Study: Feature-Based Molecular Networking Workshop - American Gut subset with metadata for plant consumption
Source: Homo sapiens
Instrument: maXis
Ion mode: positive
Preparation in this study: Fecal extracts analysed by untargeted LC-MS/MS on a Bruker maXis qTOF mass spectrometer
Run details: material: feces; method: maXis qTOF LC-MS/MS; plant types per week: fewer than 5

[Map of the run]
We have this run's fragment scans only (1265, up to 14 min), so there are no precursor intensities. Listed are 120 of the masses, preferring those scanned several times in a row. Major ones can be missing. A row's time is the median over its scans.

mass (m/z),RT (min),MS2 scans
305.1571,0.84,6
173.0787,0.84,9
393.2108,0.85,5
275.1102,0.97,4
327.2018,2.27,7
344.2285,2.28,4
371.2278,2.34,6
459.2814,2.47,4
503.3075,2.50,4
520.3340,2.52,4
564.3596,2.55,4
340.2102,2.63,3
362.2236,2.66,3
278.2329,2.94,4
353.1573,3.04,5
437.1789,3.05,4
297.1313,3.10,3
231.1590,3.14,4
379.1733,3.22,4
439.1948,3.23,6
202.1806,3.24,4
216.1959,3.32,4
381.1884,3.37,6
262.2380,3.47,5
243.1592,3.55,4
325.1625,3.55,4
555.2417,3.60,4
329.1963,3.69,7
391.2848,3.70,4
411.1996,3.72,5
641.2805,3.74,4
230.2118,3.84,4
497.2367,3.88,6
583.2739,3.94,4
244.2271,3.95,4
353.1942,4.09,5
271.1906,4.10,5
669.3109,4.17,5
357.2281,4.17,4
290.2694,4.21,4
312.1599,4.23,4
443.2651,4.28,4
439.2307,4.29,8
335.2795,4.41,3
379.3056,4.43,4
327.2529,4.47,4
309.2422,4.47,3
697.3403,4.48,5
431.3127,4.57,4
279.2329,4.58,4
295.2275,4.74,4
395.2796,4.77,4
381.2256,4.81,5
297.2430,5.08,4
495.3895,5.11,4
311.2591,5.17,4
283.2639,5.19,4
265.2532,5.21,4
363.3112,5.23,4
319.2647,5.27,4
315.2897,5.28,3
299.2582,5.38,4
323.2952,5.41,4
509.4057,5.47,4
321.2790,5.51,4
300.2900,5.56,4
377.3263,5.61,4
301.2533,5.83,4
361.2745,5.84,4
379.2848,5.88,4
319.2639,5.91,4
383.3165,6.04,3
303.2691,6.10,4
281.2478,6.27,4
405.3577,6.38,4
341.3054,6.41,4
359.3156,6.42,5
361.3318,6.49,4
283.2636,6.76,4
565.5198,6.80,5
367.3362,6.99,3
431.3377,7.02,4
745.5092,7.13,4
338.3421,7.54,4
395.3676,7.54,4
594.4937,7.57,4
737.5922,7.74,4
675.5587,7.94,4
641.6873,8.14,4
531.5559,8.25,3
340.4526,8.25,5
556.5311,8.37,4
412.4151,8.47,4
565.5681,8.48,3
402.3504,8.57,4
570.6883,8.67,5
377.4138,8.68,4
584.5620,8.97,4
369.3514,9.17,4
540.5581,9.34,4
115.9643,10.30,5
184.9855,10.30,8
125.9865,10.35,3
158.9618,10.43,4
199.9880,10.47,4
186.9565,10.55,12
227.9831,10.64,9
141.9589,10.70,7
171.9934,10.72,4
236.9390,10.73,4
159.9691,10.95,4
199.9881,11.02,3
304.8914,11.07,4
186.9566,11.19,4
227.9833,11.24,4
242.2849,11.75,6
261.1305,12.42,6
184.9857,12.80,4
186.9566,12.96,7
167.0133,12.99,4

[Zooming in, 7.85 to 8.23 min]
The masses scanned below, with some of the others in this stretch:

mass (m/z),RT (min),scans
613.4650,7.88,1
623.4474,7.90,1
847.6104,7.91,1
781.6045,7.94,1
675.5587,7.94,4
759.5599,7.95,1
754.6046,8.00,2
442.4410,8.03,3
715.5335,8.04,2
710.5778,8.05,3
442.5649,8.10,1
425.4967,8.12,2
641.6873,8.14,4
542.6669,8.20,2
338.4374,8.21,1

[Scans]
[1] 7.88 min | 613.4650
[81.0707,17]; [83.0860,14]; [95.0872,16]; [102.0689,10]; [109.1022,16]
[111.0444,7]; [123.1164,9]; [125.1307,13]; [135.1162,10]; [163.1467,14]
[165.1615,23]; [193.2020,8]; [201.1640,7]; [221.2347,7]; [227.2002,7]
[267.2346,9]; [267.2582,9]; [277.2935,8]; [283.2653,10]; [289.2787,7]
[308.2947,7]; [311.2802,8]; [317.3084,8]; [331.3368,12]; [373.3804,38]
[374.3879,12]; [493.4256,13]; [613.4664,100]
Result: Low-mass fragments fit 109.1022 C8H13+, 83.0860 C6H11+, 81.0707 C6H9+.

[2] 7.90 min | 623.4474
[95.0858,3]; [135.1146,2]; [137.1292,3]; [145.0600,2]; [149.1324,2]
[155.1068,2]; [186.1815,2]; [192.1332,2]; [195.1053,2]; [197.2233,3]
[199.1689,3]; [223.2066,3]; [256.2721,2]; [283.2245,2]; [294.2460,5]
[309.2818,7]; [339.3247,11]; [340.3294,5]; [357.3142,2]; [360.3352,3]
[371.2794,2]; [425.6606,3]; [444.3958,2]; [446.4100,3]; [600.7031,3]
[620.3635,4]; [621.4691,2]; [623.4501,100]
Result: Low-mass fragments fit 149.1324 C11H17+, 145.0600 C5H9N2O3+, 95.0858 C7H11+.

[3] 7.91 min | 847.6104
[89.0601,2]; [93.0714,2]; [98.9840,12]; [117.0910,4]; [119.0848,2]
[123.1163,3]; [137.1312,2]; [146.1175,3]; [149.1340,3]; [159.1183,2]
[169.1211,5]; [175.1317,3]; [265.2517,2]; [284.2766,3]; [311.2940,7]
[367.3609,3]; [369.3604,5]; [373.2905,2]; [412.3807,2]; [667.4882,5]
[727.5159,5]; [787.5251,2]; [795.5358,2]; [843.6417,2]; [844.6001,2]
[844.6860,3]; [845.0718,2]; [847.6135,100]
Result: Low-mass fragments fit 159.1183 C12H15+, 149.1340 C11H17+, 89.0601 C4H9O2+.

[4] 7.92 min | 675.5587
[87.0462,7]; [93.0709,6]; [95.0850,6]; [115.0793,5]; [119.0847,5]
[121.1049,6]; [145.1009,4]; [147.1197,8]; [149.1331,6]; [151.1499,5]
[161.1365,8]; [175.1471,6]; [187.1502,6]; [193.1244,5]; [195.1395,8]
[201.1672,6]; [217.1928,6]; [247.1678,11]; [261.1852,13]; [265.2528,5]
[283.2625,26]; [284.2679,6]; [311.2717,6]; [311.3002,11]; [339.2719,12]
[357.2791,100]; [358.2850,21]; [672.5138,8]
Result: Ion C42H75O6+, likely [M+H]+ of C42H74O6; structure open. Estimated probability 0.85. Class: Steroids and steroid derivatives.
Candidates for C42H74O6 [M+H]+, with the chance of each: CCCCCCC(O)CCCCCCCCCCC(=O)OC1CCC2(C)C(CCC3C2CC(O)C2(C)C(C(C)CCC(=O)O)CCC32)C1 (in silico) 0.08; CCCCCCC(O)CCCCCCCCCCC(=O)OC1CCC2(C)C(C1)CC(O)C1C2CCC2(C)C(C(C)CCC(=O)O)CCC12 (in silico) 0.06; none of these 0.86

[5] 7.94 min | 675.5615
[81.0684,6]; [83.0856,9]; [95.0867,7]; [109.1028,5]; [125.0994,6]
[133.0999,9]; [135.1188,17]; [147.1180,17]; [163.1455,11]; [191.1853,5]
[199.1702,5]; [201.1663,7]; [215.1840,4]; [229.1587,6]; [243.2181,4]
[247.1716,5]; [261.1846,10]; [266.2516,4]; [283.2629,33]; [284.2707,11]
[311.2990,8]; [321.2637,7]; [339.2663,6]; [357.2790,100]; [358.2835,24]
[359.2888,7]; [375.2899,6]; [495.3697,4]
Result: Assigned ions: 357.2790 C24H37O2+, 321.2637 C17H37O5+, 283.2629 C18H35O2+, 261.1846 C17H25O2+, 147.1180 C11H15+, 83.0856 C6H11+. Ion C42H75O6+, likely [M+H]+ of C42H74O6; structure open. Estimated probability 0.85. Class: Steroids and steroid derivatives.
Candidates for C42H74O6 [M+H]+, with the chance of each: CCCCCCC(O)CCCCCCCCCCC(=O)OC1CCC2(C)C(CCC3C2CC(O)C2(C)C(C(C)CCC(=O)O)CCC32)C1 (in silico) 0.08; CCCCCCC(O)CCCCCCCCCCC(=O)OC1CCC2(C)C(C1)CC(O)C1C2CCC2(C)C(C(C)CCC(=O)O)CCC12 (in silico) 0.06; none of these 0.86

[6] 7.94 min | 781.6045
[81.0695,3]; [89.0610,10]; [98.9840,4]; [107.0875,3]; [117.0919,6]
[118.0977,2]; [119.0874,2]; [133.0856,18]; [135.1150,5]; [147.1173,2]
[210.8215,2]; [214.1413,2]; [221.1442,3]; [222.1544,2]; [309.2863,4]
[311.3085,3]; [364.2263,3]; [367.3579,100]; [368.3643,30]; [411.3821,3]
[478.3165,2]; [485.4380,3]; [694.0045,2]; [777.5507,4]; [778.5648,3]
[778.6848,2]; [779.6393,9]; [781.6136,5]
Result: Assigned ions: 367.3579 C24H47O2+, 117.0919 C6H13O2+. Tentative composition C42H85O12+. Estimated probability 0.57.

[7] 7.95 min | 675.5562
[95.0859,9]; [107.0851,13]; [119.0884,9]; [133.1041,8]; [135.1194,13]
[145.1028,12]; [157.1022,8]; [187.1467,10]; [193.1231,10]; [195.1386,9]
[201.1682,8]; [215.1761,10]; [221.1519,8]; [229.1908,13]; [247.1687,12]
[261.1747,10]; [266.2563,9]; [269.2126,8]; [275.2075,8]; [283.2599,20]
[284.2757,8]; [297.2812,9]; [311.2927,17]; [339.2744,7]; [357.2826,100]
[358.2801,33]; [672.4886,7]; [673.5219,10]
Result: Peaks explained: 247.1687 C16H23O2+, 193.1231 C12H17O2+, 145.1028 C11H13+, 107.0851 C8H11+. Composition C42H75O6+; not identified further. Some main peaks are unassigned, so the spectrum may be mixed.

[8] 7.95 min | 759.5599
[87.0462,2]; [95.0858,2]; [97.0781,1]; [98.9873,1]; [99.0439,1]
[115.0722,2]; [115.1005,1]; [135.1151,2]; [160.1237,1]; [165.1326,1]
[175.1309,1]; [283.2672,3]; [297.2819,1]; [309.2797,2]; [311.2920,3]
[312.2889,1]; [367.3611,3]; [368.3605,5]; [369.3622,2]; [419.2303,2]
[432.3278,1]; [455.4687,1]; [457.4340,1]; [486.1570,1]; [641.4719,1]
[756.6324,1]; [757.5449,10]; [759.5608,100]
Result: Low-mass fragments fit 95.0858 C7H11+.

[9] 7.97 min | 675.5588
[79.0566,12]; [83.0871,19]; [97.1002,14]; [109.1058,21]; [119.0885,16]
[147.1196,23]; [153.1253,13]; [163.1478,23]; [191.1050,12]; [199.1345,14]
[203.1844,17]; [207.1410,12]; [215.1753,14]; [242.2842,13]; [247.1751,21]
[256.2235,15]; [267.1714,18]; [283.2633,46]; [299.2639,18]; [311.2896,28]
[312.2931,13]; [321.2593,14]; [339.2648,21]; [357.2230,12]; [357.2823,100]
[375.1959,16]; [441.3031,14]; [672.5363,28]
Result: Tentative composition C42H75O6+. This scan alone may not settle the call. Some main peaks are unassigned, so the spectrum may be mixed.

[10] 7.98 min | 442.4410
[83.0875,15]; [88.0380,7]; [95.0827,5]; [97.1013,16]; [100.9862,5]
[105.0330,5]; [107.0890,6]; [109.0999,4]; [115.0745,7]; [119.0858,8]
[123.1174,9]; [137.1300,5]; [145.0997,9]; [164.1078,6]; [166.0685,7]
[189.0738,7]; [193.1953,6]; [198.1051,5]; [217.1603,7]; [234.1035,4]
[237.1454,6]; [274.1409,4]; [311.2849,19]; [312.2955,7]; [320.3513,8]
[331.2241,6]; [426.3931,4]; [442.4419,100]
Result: Low-mass fragments fit 123.1174 C9H15+, 119.0858 C9H11+, 97.1013 C7H13+.

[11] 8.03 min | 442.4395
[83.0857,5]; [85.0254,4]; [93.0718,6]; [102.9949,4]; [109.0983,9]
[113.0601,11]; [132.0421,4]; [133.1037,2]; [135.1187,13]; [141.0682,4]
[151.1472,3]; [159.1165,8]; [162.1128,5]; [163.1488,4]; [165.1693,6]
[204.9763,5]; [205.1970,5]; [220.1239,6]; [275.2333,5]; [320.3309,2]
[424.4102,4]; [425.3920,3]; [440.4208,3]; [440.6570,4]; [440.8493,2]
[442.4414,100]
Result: Low-mass fragments fit 163.1488 C12H19+, 83.0857 C6H11+.

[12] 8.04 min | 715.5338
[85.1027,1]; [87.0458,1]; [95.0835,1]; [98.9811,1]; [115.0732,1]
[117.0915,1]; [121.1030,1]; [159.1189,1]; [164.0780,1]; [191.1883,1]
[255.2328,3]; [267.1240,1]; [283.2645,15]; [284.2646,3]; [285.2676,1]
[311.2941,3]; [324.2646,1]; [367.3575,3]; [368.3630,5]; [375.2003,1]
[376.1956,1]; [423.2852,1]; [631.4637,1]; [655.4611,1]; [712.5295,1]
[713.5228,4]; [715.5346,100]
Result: Tentatively CCCCCCCCCCCCCCCCCCCCCC(=O)OCCOCCOCCOCCOCCOCCOCCOCCO or a related isomer (C38H76O10, [M+Na]+). Estimated probability 0.64. Class: Fatty Acyls. Another ion of the same compound would help confirm this.

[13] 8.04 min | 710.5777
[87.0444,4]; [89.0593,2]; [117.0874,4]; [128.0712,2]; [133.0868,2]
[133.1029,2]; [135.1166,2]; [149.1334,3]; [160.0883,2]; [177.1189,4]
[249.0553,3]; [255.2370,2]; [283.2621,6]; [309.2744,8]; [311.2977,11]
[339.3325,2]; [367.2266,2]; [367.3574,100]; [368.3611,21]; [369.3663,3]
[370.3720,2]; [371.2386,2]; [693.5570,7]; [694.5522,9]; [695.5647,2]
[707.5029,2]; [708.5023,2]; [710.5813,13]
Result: Elutes with scan 12, and the two masses fit one molecule, C38H76O10, as [M+Na]+ there and [M+NH4]+ here. Tentatively CCCCCCCCCCCCCCCCCCCCCC(=O)OCCOCCOCCOCCOCCOCCOCCOCCO or a related isomer (C38H76O10, [M+NH4]+). Estimated probability 0.64. Class: Fatty Acyls.

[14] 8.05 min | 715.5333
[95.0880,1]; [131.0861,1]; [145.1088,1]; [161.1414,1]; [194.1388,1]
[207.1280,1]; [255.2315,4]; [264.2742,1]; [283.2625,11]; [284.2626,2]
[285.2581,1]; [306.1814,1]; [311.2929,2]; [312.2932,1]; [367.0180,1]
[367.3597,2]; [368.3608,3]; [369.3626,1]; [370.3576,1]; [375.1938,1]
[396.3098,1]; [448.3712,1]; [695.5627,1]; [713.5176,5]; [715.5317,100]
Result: Tentatively CCCCCCCCCCCCCCCCCCCCCC(=O)OCCOCCOCCOCCOCCOCCOCCOCCO or a related isomer (C38H76O10, [M+Na]+). Estimated probability 0.64. Class: Fatty Acyls. Another ion of the same compound would help confirm this.

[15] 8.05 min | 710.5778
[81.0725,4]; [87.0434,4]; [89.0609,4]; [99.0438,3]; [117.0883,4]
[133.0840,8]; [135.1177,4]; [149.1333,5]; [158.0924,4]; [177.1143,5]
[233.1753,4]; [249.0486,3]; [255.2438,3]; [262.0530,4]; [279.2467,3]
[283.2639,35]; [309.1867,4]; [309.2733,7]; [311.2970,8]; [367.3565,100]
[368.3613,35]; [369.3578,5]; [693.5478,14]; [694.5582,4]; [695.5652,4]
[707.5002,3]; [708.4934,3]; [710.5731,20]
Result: Appears at about the same time as scan 12, and the two masses fit one molecule, C38H76O10, as [M+Na]+ there and [M+NH4]+ here. That would make the ion C38H80NO10+.

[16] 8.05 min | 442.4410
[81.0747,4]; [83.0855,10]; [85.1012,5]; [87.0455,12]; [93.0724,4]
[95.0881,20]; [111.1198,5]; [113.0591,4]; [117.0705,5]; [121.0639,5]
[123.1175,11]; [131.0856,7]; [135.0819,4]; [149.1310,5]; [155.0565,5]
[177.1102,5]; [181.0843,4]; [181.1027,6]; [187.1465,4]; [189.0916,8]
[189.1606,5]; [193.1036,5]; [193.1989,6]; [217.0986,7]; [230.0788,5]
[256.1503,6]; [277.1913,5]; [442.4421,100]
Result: Low-mass fragments fit 131.0856 C10H11+, 123.1175 C9H15+, 117.0705 C9H9+, 85.1012 C6H13+, 83.0855 C6H11+.

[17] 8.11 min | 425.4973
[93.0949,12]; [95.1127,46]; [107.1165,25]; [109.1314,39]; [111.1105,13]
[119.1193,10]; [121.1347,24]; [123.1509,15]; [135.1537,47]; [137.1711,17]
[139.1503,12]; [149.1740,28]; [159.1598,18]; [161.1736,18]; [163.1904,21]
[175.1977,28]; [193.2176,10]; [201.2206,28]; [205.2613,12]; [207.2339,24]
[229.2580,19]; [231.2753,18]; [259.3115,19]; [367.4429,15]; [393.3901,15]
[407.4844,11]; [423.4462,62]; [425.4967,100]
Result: Low-mass fragments fit 159.1598 C7H19N4+, 119.1193 C5H15N2O+.

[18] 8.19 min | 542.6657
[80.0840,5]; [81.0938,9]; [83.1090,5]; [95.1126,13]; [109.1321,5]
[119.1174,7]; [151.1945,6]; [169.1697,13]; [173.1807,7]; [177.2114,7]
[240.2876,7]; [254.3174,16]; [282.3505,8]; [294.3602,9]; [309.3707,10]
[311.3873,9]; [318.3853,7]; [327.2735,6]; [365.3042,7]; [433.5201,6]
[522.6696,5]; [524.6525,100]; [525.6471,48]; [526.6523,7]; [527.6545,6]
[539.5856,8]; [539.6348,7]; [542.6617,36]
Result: Low-mass fragments fit 169.1697 C10H21N2+, 119.1174 C5H15N2O+.

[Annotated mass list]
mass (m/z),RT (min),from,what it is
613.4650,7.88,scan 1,unknown
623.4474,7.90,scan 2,unknown
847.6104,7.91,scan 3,unknown
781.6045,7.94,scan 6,tentatively C42H85O12+
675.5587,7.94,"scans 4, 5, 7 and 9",probably C42H74O6 [M+H]+
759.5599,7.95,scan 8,unknown
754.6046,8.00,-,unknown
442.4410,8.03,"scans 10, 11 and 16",unknown
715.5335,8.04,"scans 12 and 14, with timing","probably [M+Na]+ of the molecule that gives 710.5778 (C38H76O10), usually a lab contaminant"
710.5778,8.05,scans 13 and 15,"tentatively CCCCCCCCCCCCCCCCCCCCCC(=O)OCCOCCOCCOCCOCCOCCOCCOCCO or an isomer, C38H76O10 [M+NH4]+, usually a lab contaminant"
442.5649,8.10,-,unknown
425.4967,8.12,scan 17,unknown
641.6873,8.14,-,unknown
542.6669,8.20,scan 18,unknown
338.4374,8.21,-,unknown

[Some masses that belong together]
- At 8.05 min, 2 masses probably come from one molecule, tentatively CCCCCCCCCCCCCCCCCCCCCC(=O)OCCOCCOCCOCCOCCOCCOCCOCCO or an isomer (C38H76O10), usually a lab contaminant: 710.5778 [M+NH4]+ and 715.5335 [M+Na]+.